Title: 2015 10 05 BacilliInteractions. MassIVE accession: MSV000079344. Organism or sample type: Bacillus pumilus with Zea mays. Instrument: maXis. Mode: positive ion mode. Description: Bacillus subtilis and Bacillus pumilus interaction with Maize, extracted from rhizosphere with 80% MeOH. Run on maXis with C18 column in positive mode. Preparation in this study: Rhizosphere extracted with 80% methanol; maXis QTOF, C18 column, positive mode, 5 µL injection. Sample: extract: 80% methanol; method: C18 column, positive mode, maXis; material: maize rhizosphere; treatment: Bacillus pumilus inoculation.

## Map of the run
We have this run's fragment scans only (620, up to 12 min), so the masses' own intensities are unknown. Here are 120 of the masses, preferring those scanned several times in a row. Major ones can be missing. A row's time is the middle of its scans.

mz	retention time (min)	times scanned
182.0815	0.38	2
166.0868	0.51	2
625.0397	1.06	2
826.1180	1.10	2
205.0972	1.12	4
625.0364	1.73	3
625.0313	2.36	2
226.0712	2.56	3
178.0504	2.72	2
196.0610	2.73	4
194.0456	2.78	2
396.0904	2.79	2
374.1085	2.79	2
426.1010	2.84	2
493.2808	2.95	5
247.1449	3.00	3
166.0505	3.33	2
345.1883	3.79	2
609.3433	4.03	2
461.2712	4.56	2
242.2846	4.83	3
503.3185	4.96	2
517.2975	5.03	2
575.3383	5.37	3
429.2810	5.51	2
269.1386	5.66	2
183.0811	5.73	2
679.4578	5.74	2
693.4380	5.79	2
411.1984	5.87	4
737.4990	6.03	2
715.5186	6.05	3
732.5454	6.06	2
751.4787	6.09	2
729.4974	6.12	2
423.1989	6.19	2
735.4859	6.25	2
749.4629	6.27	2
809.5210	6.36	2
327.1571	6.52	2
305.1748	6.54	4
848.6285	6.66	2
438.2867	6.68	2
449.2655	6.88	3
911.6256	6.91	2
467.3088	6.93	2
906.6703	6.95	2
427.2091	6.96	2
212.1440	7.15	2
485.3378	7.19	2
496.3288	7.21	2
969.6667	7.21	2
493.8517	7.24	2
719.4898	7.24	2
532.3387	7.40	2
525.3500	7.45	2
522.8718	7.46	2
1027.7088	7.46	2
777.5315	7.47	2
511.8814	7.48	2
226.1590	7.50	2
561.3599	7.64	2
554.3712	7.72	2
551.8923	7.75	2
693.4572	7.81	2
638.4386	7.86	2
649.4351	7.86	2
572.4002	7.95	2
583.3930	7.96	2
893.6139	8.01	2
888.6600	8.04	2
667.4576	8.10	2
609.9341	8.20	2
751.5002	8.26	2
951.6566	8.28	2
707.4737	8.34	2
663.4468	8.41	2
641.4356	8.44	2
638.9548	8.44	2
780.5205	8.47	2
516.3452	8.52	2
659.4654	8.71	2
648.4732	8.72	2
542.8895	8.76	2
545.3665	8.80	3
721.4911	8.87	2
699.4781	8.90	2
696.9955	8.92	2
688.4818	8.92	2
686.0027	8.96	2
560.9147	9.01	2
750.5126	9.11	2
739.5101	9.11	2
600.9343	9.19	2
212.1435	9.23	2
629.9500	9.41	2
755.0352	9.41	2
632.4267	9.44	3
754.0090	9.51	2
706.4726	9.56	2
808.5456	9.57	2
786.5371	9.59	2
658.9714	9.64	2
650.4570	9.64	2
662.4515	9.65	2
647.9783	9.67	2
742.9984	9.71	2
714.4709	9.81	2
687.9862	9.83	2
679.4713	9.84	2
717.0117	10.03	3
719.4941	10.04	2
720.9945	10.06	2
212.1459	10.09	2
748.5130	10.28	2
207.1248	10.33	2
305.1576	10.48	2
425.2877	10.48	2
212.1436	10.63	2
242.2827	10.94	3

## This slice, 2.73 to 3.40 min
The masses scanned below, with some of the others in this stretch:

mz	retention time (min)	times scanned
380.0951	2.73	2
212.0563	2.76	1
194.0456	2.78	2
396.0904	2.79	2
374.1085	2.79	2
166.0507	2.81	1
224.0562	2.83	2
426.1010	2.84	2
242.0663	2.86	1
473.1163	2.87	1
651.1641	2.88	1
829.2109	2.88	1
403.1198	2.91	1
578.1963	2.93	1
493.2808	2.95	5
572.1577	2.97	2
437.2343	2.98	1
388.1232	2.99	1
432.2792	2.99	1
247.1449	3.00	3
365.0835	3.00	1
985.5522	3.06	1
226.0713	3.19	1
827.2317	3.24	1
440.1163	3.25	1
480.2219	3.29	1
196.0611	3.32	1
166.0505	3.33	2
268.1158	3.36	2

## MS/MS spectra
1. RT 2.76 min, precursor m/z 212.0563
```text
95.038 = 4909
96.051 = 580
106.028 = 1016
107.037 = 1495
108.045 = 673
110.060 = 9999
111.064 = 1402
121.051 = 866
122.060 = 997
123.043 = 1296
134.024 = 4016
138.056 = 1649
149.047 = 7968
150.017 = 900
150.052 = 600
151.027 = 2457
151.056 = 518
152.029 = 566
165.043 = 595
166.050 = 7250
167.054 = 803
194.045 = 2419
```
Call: [M+H]+ of C9H9NO5; best candidate, uncertain: DIMBOA, COc1ccc2c(c1)OC(O)C(=O)N2O. A better scan would help confirm this. Confidence 0.61.
Fragment ions:
- m/z 194.045 C9H8NO4+
- m/z 166.050 C8H8NO3+
- m/z 138.056 C7H8NO2+
- m/z 134.024 C7H4NO2+
- m/z 123.043 C7H7O2+
- m/z 122.060 C7H8NO+
- m/z 110.060 C6H8NO+
- m/z 108.045 C6H6NO+
- m/z 106.028 C6H4NO+
Candidates for C9H9NO5 [M+H]+, with the chance of each:
- DIMBOA, COc1ccc2c(c1)OC(O)C(=O)N2O, p=0.61
- N-hydroxy-N-(2-hydroxy-4-methoxyphenyl)-2-oxoacetamide, COc1ccc(N(O)C(=O)C=O)c(O)c1, p=0.05
- 4,5-dimethoxy-2-nitrobenzaldehyde, COc1cc(C=O)c([N+](=O)[O-])cc1OC, p=0.03
- something else, p=0.31

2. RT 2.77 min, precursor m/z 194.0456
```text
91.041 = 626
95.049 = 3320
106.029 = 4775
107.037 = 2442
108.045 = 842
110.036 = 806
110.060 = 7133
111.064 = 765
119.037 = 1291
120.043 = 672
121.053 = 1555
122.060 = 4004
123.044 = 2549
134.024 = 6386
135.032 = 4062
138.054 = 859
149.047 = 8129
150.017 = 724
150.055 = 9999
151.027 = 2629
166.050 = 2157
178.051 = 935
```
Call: Comes out with scan 1, and the two masses fit one molecule, C9H9NO5, as [M+H]+ there and [M+H-H2O]+ here. So this ion is probably C9H8NO4+.
Fragment ions:
- m/z 166.050 C8H8NO3+
- m/z 150.055 C8H8NO2+
- m/z 138.054 C7H8NO2+
- m/z 134.024 C7H4NO2+
- m/z 123.044 C7H7O2+
- m/z 122.060 C7H8NO+
- m/z 120.043 C7H6NO+
- m/z 110.060 C6H8NO+
- m/z 108.045 C6H6NO+
- m/z 106.029 C6H4NO+
- m/z 95.049 C6H7O+

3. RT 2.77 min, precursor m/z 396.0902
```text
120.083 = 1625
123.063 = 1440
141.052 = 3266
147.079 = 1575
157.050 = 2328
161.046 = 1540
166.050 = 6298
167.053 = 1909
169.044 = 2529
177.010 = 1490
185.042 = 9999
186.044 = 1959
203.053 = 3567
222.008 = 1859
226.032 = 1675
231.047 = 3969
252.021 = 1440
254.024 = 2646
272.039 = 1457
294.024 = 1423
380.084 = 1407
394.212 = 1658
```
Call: Tentatively DIMBOA + O-Hex, COc1ccc2c(c1)OC(OC1OC(CO)C(O)C(O)C1O)C(=O)N2O or a related isomer (C15H19NO10, [M+Na]+). Confidence 0.56.
Fragment ions:
- m/z 231.047 C7H12NaO7+
- m/z 226.032 C7H9NNaO6+
- m/z 203.053 C6H12NaO6+
- m/z 185.042 C6H10NaO5+
- m/z 166.050 C8H8NO3+
- m/z 157.050 C7H9O4+
- m/z 147.079 C8H12NaO+
- m/z 141.052 C5H10NaO3+

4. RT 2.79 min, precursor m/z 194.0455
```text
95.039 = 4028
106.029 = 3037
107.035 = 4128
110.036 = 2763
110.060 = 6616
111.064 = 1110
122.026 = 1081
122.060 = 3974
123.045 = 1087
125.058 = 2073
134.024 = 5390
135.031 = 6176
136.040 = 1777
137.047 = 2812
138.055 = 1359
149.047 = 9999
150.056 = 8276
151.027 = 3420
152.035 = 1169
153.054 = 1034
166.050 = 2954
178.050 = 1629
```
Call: Comes out with scan 1, and together they fit one molecule, C9H9NO5, as [M+H]+ there and [M+H-H2O]+ here. That would make the ion C9H8NO4+.
Fragment ions:
- m/z 166.050 C8H8NO3+
- m/z 152.035 C7H6NO3+
- m/z 150.056 C8H8NO2+
- m/z 138.055 C7H8NO2+
- m/z 136.040 C7H6NO2+
- m/z 134.024 C7H4NO2+
- m/z 123.045 C7H7O2+
- m/z 122.060 C7H8NO+
- m/z 110.060 C6H8NO+
- m/z 106.029 C6H4NO+

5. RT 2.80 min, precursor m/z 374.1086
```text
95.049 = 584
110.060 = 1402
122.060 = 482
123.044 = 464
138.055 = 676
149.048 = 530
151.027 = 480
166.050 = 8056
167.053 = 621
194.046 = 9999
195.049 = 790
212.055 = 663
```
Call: Comes out with scan 3, and the two masses fit one molecule, C15H19NO10, as [M+Na]+ there and [M+H]+ here. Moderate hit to DIMBOA + O-Hex, COc1ccc2c(c1)OC(OC1OC(CO)C(O)C(O)C1O)C(=O)N2O; C15H19NO10 as [M+H]+. The formula is firmer than the structure. Compound class: Organooxygen compounds.
Fragment ions:
- m/z 212.055 C9H10NO5+
- m/z 194.046 C9H8NO4+
- m/z 166.050 C8H8NO3+
- m/z 138.055 C7H8NO2+
- m/z 122.060 C7H8NO+
- m/z 110.060 C6H8NO+
- m/z 95.049 C6H7O+

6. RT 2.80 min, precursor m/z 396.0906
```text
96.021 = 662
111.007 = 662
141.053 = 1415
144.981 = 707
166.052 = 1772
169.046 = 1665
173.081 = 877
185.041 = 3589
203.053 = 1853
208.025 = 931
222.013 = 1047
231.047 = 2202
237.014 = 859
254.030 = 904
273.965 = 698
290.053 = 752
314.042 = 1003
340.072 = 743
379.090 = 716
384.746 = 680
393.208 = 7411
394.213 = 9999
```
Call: Ion formula probably C15H19NNaO10+. Much of the strong signal is not assigned to this ion.

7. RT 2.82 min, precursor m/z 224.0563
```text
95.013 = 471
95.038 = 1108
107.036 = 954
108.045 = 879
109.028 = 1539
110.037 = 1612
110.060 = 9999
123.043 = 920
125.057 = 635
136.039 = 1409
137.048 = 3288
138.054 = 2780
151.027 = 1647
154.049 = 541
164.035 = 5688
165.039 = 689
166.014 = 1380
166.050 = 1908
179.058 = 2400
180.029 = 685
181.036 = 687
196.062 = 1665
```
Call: Composition C10H10NO5+; not identified further. Confidence 0.99.
Fragment ions:
- m/z 196.062 C9H10NO4+
- m/z 180.029 C8H6NO4+
- m/z 166.050 C8H8NO3+
- m/z 166.014 C7H4NO4+
- m/z 164.035 C8H6NO3+
- m/z 154.049 C7H8NO3+
- m/z 138.054 C7H8NO2+
- m/z 136.039 C7H6NO2+
- m/z 110.060 C6H8NO+
- m/z 109.028 C6H5O2+
- m/z 108.045 C6H6NO+
- m/z 95.013 C5H3O2+
Candidates, with the chance of each:
- 6,7-dimethoxy-4H-1,4-benzoxazine-2,3-dione, COc1cc2[nH]c(=O)c(=O)oc2cc1OC as [M+H]+, p=0.07
- 2,4-Dihydroxy-7,8-dimethoxy-2H-1,4-benzoxazin-3(4H)-one, COc1ccc2c(c1OC)OC(O)C(=O)N2O as [M+H-H2O]+, p=0.06
- something else, p=0.87

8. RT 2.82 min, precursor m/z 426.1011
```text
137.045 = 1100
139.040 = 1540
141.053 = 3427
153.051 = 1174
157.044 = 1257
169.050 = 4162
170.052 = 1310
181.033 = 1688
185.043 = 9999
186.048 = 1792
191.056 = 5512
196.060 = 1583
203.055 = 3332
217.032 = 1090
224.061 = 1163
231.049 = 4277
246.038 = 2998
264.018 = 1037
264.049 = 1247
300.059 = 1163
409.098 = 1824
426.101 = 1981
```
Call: Precursor loses C6H10O5 to 264.049, C6H12O6 to 246.038.

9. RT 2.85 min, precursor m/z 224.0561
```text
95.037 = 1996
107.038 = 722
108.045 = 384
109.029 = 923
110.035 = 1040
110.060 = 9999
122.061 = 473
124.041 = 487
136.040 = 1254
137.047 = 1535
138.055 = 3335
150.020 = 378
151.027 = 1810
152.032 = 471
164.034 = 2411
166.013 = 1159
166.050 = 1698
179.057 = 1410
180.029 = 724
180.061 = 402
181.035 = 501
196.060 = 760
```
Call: Composition C10H10NO5+; not identified further. A better scan would help confirm this. Confidence 0.97.
Fragment ions:
- m/z 196.060 C9H10NO4+
- m/z 180.029 C8H6NO4+
- m/z 166.050 C8H8NO3+
- m/z 166.013 C7H4NO4+
- m/z 164.034 C8H6NO3+
- m/z 138.055 C7H8NO2+
- m/z 136.040 C7H6NO2+
- m/z 122.061 C7H8NO+
- m/z 110.060 C6H8NO+
- m/z 109.029 C6H5O2+

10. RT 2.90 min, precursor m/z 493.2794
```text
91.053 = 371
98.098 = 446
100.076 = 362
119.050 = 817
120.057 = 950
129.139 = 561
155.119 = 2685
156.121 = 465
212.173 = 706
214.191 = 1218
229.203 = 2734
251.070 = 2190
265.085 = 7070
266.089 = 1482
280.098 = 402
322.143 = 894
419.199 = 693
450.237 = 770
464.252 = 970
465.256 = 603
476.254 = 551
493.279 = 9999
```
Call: Tentatively O=C1C2c3cc(ccc3OC2c2ccc(O)cc2)C2CC(O)=NCCCN1CCCCNCCCN2 or a related isomer (C28H36N4O4, [M+H]+). Confidence 0.51.
Fragment ions:
- m/z 493.279 precursor
- m/z 476.254 C28H34N3O4+
- m/z 464.252 C27H34N3O4+
- m/z 450.237 C26H32N3O4+
- m/z 419.199 C25H27N2O4+
- m/z 322.143 C20H20NO3+
- m/z 280.098 C17H14NO3+
- m/z 265.085 C17H13O3+
- m/z 251.070 C16H11O3+
- m/z 229.203 C11H25N4O+
- m/z 214.191 C11H24N3O+
- m/z 155.119 C8H15N2O+
- m/z 129.139 C7H17N2+
- m/z 120.057 C6H6N3+
- m/z 119.050 C8H7O+
- m/z 100.076 C5H10NO+
- m/z 91.053 C7H7+
Candidates for C28H36N4O4 [M+H]+, with the chance of each:
- O=C1C2c3cc(ccc3OC2c2ccc(O)cc2)C2CC(O)=NCCCN1CCCCNCCCN2, p=0.35
- O=C1CC2NCCCNCCCCN(CCCN1)C(=O)C=Cc1ccc(O)c(c1)Oc1ccc2cc1, p=0.12
- O=C1CC2NCCCNCCCCN(CCCN1)C(=O)C1c3c(cccc32)OC1c1ccc(O)cc1, p=0.11
- O=C1CC2NCCCCNCCCN(CCCN1)C(=O)C1c3cc2ccc3OC1c1ccc(O)cc1, p=0.06
- something else, p=0.36

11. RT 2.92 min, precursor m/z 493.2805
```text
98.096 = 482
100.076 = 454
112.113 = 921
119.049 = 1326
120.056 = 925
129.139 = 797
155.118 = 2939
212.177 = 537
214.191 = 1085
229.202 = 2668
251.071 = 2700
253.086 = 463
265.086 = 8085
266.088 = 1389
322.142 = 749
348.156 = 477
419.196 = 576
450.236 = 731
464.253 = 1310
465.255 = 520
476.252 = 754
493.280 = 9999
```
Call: Tentatively O=C1C2c3cc(ccc3OC2c2ccc(O)cc2)C2CC(O)=NCCCN1CCCCNCCCN2 or a related isomer (C28H36N4O4, [M+H]+). Confidence 0.51. Likely class: 2-arylbenzofuran flavonoids.
Fragment ions:
- m/z 493.280 precursor
- m/z 476.252 C28H34N3O4+
- m/z 464.253 C27H34N3O4+
- m/z 450.236 C26H32N3O4+
- m/z 419.196 C25H27N2O4+
- m/z 322.142 C20H20NO3+
- m/z 265.086 C17H13O3+
- m/z 253.086 C16H13O3+
- m/z 251.071 C16H11O3+
- m/z 229.202 C11H25N4O+
- m/z 214.191 C11H24N3O+
- m/z 155.118 C8H15N2O+
- m/z 129.139 C7H17N2+
- m/z 120.056 C6H6N3+
- m/z 119.049 C8H7O+
- m/z 112.113 C7H14N+
- m/z 100.076 C5H10NO+
- m/z 98.096 C6H12N+
Candidates for C28H36N4O4 [M+H]+, with the chance of each:
- O=C1C2c3cc(ccc3OC2c2ccc(O)cc2)C2CC(O)=NCCCN1CCCCNCCCN2, p=0.35
- O=C1CC2NCCCNCCCCN(CCCN1)C(=O)C=Cc1ccc(O)c(c1)Oc1ccc2cc1, p=0.12
- O=C1CC2NCCCNCCCCN(CCCN1)C(=O)C1c3c(cccc32)OC1c1ccc(O)cc1, p=0.11
- O=C1CC2NCCCCNCCCN(CCCN1)C(=O)C1c3cc2ccc3OC1c1ccc(O)cc1, p=0.06
- something else, p=0.36

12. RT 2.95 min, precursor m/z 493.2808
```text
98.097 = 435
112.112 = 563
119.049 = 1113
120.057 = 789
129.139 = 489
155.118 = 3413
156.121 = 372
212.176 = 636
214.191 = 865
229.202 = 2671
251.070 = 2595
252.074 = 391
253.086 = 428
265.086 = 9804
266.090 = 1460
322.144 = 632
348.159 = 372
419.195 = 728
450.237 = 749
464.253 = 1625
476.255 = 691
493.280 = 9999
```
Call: Tentatively O=C1C2c3cc(ccc3OC2c2ccc(O)cc2)C2CC(O)=NCCCN1CCCCNCCCN2 or a related isomer (C28H36N4O4, [M+H]+). Confidence 0.51. Likely class: 2-arylbenzofuran flavonoids.
Fragment ions:
- m/z 493.280 precursor
- m/z 476.255 C28H34N3O4+
- m/z 464.253 C27H34N3O4+
- m/z 450.237 C26H32N3O4+
- m/z 419.195 C25H27N2O4+
- m/z 322.144 C20H20NO3+
- m/z 265.086 C17H13O3+
- m/z 253.086 C16H13O3+
- m/z 251.070 C16H11O3+
- m/z 229.202 C11H25N4O+
- m/z 214.191 C11H24N3O+
- m/z 212.176 C11H22N3O+
- m/z 155.118 C8H15N2O+
- m/z 129.139 C7H17N2+
- m/z 119.049 C8H7O+
- m/z 112.112 C7H14N+
- m/z 98.097 C6H12N+
Candidates for C28H36N4O4 [M+H]+, with the chance of each:
- O=C1C2c3cc(ccc3OC2c2ccc(O)cc2)C2CC(O)=NCCCN1CCCCNCCCN2, p=0.35
- O=C1CC2NCCCNCCCCN(CCCN1)C(=O)C=Cc1ccc(O)c(c1)Oc1ccc2cc1, p=0.12
- O=C1CC2NCCCNCCCCN(CCCN1)C(=O)C1c3c(cccc32)OC1c1ccc(O)cc1, p=0.11
- O=C1CC2NCCCCNCCCN(CCCN1)C(=O)C1c3cc2ccc3OC1c1ccc(O)cc1, p=0.06
- something else, p=0.36

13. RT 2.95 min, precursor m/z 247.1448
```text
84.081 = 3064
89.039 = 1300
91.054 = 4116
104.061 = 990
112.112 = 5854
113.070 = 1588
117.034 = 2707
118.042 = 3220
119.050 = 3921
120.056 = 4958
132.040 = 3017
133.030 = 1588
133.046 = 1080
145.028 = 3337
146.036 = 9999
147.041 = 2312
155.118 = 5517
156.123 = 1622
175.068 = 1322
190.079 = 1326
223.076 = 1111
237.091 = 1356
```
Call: Ranked ion formulas (unconfirmed): C14H19N2O2+, score 0.50. Under C14H19N2O2+: assigned ions: 155.118 C8H15N2O+, 145.028 C9H5O2+, 133.030 C8H5O2+, 119.050 C8H7O+, 117.034 C8H5O+, 113.070 C5H9N2O+, 112.112 C7H14N+, 91.054 C7H7+, 89.039 C7H5+, 84.081 C5H10N+.

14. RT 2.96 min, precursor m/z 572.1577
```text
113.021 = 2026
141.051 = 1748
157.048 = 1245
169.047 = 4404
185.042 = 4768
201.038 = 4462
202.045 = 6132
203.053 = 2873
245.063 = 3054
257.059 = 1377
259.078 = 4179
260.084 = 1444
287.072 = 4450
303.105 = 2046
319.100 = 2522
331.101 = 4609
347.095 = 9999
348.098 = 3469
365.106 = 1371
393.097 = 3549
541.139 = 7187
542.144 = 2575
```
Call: Ion formula probably C22H31NNaO15+. Confidence 0.64.
Fragment ions:
- m/z 347.095 C12H20NaO10+
- m/z 303.105 C11H20NaO8+
- m/z 245.063 C8H14NaO7+
- m/z 203.053 C6H12NaO6+
- m/z 201.038 C6H10NaO6+
- m/z 185.042 C6H10NaO5+
- m/z 169.047 C6H10NaO4+
- m/z 157.048 C5H10NaO4+
- m/z 141.051 C5H10NaO3+
- m/z 113.021 C3H6NaO3+

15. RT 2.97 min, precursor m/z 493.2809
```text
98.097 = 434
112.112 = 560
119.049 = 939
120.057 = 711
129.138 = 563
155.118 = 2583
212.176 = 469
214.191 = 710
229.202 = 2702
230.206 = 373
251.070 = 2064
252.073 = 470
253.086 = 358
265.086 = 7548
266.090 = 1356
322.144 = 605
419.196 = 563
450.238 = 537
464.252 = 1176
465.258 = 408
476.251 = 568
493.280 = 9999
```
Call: Tentatively O=C1C2c3cc(ccc3OC2c2ccc(O)cc2)C2CC(O)=NCCCN1CCCCNCCCN2 or a related isomer (C28H36N4O4, [M+H]+). Confidence 0.51.
Fragment ions:
- m/z 493.280 precursor
- m/z 464.252 C27H34N3O4+
- m/z 450.238 C26H32N3O4+
- m/z 419.196 C25H27N2O4+
- m/z 322.144 C20H20NO3+
- m/z 265.086 C17H13O3+
- m/z 253.086 C16H13O3+
- m/z 251.070 C16H11O3+
- m/z 229.202 C11H25N4O+
- m/z 214.191 C11H24N3O+
- m/z 212.176 C11H22N3O+
- m/z 155.118 C8H15N2O+
- m/z 129.138 C7H17N2+
- m/z 120.057 C6H6N3+
- m/z 119.049 C8H7O+
- m/z 112.112 C7H14N+
- m/z 98.097 C6H12N+
Candidates for C28H36N4O4 [M+H]+, with the chance of each:
- O=C1C2c3cc(ccc3OC2c2ccc(O)cc2)C2CC(O)=NCCCN1CCCCNCCCN2, p=0.35
- O=C1CC2NCCCNCCCCN(CCCN1)C(=O)C=Cc1ccc(O)c(c1)Oc1ccc2cc1, p=0.12
- O=C1CC2NCCCNCCCCN(CCCN1)C(=O)C1c3c(cccc32)OC1c1ccc(O)cc1, p=0.11
- O=C1CC2NCCCCNCCCN(CCCN1)C(=O)C1c3cc2ccc3OC1c1ccc(O)cc1, p=0.06
- something else, p=0.36

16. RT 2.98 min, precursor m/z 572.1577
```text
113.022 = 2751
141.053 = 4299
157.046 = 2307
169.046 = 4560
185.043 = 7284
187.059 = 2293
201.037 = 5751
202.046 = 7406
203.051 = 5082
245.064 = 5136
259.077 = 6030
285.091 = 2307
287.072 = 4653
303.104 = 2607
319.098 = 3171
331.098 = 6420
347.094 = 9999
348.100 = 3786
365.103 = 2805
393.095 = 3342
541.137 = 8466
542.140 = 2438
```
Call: Ion formula probably C22H31NNaO15+. Confidence 0.64.
Fragment ions:
- m/z 347.094 C12H20NaO10+
- m/z 331.098 C12H20NaO9+
- m/z 287.072 C19H11O3+
- m/z 259.077 C18H11O2+
- m/z 245.064 C8H14NaO7+
- m/z 201.037 C6H10NaO6+
- m/z 185.043 C6H10NaO5+
- m/z 169.046 C6H10NaO4+
- m/z 157.046 C5H10NaO4+
- m/z 141.053 C5H10NaO3+

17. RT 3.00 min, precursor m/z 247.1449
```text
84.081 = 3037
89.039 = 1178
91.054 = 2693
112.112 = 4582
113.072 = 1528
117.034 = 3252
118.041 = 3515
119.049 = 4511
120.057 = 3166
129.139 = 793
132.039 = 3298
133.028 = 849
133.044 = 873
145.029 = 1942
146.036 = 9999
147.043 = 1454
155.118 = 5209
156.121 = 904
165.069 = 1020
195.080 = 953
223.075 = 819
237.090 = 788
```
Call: By mass alone: 113.072 C5H9N2O+, 112.112 C7H14N+, 91.054 C7H7+, 89.039 C7H5+, 84.081 C5H10N+. Ranked ion formulas (unconfirmed): C14H19N2O2+, score 0.38.

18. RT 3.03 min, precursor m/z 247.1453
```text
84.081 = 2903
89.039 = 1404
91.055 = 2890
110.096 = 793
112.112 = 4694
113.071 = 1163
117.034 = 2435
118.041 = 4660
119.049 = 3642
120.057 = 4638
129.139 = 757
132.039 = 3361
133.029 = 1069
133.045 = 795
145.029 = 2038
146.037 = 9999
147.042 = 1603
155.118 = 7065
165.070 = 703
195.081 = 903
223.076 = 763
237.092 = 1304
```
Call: By mass alone: 113.071 C5H9N2O+, 112.112 C7H14N+, 110.096 C7H12N+, 91.055 C7H7+, 89.039 C7H5+, 84.081 C5H10N+. Ranked ion formulas (unconfirmed): C14H19N2O2+, score 0.16.

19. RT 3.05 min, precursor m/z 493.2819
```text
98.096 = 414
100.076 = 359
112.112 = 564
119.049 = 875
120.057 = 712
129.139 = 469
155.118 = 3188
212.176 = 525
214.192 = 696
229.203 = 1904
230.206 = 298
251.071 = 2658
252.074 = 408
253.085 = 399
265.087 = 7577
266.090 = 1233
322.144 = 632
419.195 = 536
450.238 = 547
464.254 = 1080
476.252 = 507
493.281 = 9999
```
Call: Tentatively O=C1C2c3cc(ccc3OC2c2ccc(O)cc2)C2CC(O)=NCCCN1CCCCNCCCN2 or a related isomer (C28H36N4O4, [M+H]+). Confidence 0.51. Likely class: 2-arylbenzofuran flavonoids.
Fragment ions:
- m/z 493.281 precursor
- m/z 476.252 C28H34N3O4+
- m/z 464.254 C27H34N3O4+
- m/z 450.238 C26H32N3O4+
- m/z 419.195 C25H27N2O4+
- m/z 322.144 C20H20NO3+
- m/z 265.087 C17H13O3+
- m/z 251.071 C16H11O3+
- m/z 229.203 C11H25N4O+
- m/z 214.192 C11H24N3O+
- m/z 212.176 C11H22N3O+
- m/z 155.118 C8H15N2O+
- m/z 129.139 C7H17N2+
- m/z 119.049 C8H7O+
- m/z 112.112 C7H14N+
- m/z 100.076 C5H10NO+
- m/z 98.096 C6H12N+
Candidates for C28H36N4O4 [M+H]+, with the chance of each:
- O=C1C2c3cc(ccc3OC2c2ccc(O)cc2)C2CC(O)=NCCCN1CCCCNCCCN2, p=0.35
- O=C1CC2NCCCNCCCCN(CCCN1)C(=O)C=Cc1ccc(O)c(c1)Oc1ccc2cc1, p=0.12
- O=C1CC2NCCCNCCCCN(CCCN1)C(=O)C1c3c(cccc32)OC1c1ccc(O)cc1, p=0.11
- O=C1CC2NCCCCNCCCN(CCCN1)C(=O)C1c3cc2ccc3OC1c1ccc(O)cc1, p=0.06
- something else, p=0.36

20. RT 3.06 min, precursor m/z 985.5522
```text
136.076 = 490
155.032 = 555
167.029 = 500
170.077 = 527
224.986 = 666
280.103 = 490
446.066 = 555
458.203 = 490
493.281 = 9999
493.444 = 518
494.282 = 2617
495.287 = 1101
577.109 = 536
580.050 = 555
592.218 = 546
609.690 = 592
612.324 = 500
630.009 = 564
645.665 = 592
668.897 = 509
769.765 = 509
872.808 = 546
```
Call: C56H73N8O8+; most likely C28H36N4O4 as [2M+H]+. No structure assigned. This ion alone may not settle the call. Confidence 0.82.
Fragment ions:
- m/z 577.109 C29H17N6O8+
- m/z 170.077 C3H12N3O5+
- m/z 136.076 C8H10NO+

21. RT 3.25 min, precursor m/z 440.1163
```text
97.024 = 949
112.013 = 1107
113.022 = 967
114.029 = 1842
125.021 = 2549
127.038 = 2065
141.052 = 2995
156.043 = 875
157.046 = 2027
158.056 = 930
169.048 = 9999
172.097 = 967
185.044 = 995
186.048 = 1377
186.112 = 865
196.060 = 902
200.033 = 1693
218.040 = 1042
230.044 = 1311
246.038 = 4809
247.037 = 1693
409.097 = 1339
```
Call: C17H23NNaO11+; most likely C17H23NO11 as [M+Na]+. No structure assigned. A better scan would help confirm this. Confidence 0.71.
Fragment ions:
- m/z 246.038 C10H9NNaO5+
- m/z 200.033 C9H7NNaO3+
- m/z 196.060 C9H10NO4+
- m/z 186.112 C9H16NO3+
- m/z 172.097 C8H14NO3+
- m/z 169.048 C6H10NaO4+
- m/z 156.043 C8H7NNaO+
- m/z 141.052 C5H10NaO3+
- m/z 125.021 C4H6NaO3+
- m/z 113.022 C3H6NaO3+
Candidates for C17H23NO11 [M+Na]+, with the chance of each:
- HDM2BOA-glucoside, COc1ccc2c(c1OC)OC(OC1OC(CO)C(O)C(O)C1O)C(=O)N2OC, p=0.28
- something else, p=0.72

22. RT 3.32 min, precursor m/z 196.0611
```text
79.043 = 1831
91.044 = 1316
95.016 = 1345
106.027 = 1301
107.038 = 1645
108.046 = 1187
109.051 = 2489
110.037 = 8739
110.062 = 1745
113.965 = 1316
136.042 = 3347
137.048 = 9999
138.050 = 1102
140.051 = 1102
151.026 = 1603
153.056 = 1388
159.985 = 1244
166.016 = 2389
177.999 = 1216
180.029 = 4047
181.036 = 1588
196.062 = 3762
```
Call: Ion formula probably C9H10NO4+. Confidence 0.60.
Fragment ions:
- m/z 196.062 precursor
- m/z 180.029 C8H6NO4+
- m/z 108.046 C6H6NO+
Candidates for C9H9NO4 [M+H]+, with the chance of each:
- 5,6-dimethoxy-3H-1,3-benzoxazol-2-one, COc1cc2[nH]c(=O)oc2cc1OC, p=0.22
- 2-Hydroxy-6,7-dimethoxybenzoxazole, COc1ccc2[nH]c(=O)oc2c1OC, p=0.06
- 4,5-dimethoxy-3H-1,3-benzoxazol-2-one, COc1ccc2oc(=O)[nH]c2c1OC, p=0.03
- something else, p=0.69

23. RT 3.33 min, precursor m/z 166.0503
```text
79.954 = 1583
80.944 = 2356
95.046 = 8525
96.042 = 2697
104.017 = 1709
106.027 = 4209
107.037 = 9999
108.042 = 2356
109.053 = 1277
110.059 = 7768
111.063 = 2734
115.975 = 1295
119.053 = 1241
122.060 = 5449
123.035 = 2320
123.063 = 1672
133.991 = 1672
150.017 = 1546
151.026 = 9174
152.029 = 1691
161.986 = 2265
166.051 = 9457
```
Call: [M+H]+ of C8H7NO3; best candidate, uncertain: Coixol, COc1ccc2nc(O)oc2c1.

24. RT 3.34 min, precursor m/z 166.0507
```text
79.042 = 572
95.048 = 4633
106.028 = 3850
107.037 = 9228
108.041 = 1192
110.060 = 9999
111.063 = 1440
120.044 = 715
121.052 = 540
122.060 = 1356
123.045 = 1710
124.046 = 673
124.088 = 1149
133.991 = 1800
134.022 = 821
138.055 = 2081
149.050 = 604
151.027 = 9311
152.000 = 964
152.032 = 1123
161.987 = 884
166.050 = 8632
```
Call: C8H8NO3+; most likely C8H7NO3 as [M+H]+. No structure assigned. Confidence 0.97.
Fragment ions:
- m/z 166.050 precursor
- m/z 138.055 C7H8NO2+
- m/z 123.045 C7H7O2+
- m/z 122.060 C7H8NO+
- m/z 120.044 C7H6NO+
- m/z 110.060 C6H8NO+
- m/z 106.028 C6H4NO+
- m/z 95.048 C6H7O+
Candidates for C8H7NO3 [M+H]+, with the chance of each:
- Coixol, COc1ccc2nc(O)oc2c1, p=0.43
- 5-methoxy-3H-1,3-benzoxazol-2-one, COc1ccc2oc(=O)[nH]c2c1, p=0.06
- something else, p=0.51

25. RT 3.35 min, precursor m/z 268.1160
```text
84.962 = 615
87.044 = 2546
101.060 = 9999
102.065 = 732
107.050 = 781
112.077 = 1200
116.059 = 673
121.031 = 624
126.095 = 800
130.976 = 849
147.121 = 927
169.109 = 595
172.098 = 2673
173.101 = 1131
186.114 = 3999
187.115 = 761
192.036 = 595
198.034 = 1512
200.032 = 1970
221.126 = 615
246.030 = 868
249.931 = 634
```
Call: By mass alone: 112.077 C6H10NO+, 87.044 C4H7O2+. Ranked ion formulas (unconfirmed): C13H18NO5+, score 0.22.

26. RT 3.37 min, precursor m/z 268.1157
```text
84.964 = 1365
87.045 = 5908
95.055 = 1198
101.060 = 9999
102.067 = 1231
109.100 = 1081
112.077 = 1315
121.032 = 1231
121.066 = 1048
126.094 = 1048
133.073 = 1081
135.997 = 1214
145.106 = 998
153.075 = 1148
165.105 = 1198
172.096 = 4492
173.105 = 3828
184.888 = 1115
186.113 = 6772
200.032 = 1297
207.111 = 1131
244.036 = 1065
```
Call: By mass alone: 112.077 C6H10NO+, 87.045 C4H7O2+. Ranked ion formulas (unconfirmed): C13H18NO5+, score 0.19; C11H17F3NO3+, score 0.11.

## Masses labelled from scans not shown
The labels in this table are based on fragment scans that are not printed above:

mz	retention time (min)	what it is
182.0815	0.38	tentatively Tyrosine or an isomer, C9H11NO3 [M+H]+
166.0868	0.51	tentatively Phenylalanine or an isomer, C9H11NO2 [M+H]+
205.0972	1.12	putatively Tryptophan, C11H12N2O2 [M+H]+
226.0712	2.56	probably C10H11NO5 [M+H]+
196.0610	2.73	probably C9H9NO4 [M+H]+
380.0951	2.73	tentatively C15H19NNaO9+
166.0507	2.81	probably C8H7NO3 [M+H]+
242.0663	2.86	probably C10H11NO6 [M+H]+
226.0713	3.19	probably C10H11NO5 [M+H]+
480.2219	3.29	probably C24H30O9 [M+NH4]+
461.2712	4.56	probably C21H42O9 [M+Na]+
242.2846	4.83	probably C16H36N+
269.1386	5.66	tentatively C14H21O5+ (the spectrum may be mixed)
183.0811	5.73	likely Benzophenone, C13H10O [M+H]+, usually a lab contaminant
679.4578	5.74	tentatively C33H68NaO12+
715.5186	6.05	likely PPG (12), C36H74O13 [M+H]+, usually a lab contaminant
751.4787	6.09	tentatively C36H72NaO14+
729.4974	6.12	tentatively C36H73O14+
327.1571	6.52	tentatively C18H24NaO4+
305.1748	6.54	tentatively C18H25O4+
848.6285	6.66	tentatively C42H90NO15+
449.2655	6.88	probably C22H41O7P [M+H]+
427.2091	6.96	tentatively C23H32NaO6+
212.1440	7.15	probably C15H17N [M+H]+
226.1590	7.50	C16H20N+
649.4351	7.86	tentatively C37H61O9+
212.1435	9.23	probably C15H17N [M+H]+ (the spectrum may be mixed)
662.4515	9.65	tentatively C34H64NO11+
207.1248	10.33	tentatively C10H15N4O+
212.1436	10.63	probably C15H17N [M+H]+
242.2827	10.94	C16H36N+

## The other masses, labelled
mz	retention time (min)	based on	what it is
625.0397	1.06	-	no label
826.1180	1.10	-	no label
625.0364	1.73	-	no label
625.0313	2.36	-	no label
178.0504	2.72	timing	probably [M+H-H2O]+ of the molecule that gives 196.0610 (C9H9NO4)
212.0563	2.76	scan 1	tentatively DIMBOA, C9H9NO5 [M+H]+
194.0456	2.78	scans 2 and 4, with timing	probably [M+H-H2O]+ of the molecule that gives 212.0563 (tentatively DIMBOA)
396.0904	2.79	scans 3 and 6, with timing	probably [M+Na]+ of the molecule that gives 374.1085 (tentatively DIMBOA + O-Hex or an isomer)
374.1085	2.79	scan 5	tentatively DIMBOA + O-Hex or an isomer, C15H19NO10 [M+H]+
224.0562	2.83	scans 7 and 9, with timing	probably [M+H-H2O]+ of the molecule that gives 242.0663 (C10H11NO6)
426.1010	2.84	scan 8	no label
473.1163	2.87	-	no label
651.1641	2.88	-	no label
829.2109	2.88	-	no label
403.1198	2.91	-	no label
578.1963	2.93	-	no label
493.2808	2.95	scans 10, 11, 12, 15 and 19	tentatively O=C1C2c3cc(ccc3OC2c2ccc(O)cc2)C2CC(O)=NCCCN1CCCCNCCCN2 or an isomer, C28H36N4O4 [M+H]+
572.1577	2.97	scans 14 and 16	tentatively C22H31NNaO15+
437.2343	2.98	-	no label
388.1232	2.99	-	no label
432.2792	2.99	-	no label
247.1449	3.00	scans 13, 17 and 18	no label
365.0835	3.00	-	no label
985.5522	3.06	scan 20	probably C28H36N4O4 [2M+H]+
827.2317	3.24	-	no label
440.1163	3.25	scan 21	probably C17H23NO11 [M+Na]+
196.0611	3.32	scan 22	tentatively C9H10NO4+
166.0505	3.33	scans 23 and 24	tentatively Coixol, C8H7NO3 [M+H]+
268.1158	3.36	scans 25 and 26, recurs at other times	no label (perhaps background, or a peak's tail)
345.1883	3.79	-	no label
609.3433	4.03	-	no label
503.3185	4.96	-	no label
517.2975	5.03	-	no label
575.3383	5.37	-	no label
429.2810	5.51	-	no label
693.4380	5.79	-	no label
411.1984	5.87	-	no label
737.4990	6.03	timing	probably [M+Na]+ of the molecule that gives 715.5186 (likely PPG (12)), usually a lab contaminant
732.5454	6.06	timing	probably [M+NH4]+ of the molecule that gives 715.5186 (likely PPG (12)), usually a lab contaminant
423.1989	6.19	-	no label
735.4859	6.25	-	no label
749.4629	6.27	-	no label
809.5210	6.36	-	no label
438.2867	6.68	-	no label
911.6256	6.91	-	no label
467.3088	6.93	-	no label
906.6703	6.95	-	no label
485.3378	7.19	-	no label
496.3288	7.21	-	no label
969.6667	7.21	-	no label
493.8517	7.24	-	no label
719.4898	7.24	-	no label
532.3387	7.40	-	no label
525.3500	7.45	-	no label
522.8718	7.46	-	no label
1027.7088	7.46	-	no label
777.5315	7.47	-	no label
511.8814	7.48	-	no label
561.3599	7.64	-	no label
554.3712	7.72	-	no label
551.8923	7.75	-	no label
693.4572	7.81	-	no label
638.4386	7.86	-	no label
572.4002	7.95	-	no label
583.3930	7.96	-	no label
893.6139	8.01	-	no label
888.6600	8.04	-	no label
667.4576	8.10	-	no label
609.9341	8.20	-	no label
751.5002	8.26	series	probably an ethoxylated polymer, one of a series with steps of C2H4O
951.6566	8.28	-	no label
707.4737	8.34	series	probably an ethoxylated polymer, one of a series with steps of C2H4O
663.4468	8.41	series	probably an ethoxylated polymer, one of a series with steps of C2H4O
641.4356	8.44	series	probably an ethoxylated polymer, one of a series with steps of C2H4O
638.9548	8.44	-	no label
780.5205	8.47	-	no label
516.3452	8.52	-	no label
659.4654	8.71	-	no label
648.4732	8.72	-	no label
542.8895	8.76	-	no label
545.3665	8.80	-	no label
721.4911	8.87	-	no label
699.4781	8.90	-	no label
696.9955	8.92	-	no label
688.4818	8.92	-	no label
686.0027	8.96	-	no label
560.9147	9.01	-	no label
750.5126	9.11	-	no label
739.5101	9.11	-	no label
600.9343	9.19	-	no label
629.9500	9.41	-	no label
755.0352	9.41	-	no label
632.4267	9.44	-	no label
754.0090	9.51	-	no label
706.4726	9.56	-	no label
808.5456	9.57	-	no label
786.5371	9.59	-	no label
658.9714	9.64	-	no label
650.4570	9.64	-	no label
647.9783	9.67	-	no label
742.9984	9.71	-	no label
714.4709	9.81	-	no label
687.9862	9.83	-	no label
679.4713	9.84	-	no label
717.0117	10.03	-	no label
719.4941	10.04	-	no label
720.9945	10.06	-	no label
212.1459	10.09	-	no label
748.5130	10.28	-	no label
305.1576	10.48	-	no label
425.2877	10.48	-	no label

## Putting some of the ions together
- At 2.73 min, 2 masses probably come from one molecule, C9H9NO4: 196.0610 [M+H]+ and 178.0504 [M+H-H2O]+.
- At 2.76 min, 2 masses probably come from one molecule, tentatively DIMBOA (C9H9NO5): 212.0563 [M+H]+ and 194.0456 [M+H-H2O]+.
- At 2.79 min, 2 masses probably come from one molecule, tentatively DIMBOA + O-Hex or an isomer (C15H19NO10): 374.1085 [M+H]+ and 396.0904 [M+Na]+.
- At 2.86 min, 2 masses probably come from one molecule, C10H11NO6: 242.0663 [M+H]+ and 224.0562 [M+H-H2O]+.
- At 6.05 min, 3 masses probably come from one molecule, likely PPG (12) (C36H74O13), usually a lab contaminant: 715.5186 [M+H]+, 737.4990 [M+Na]+ and 732.5454 [M+NH4]+.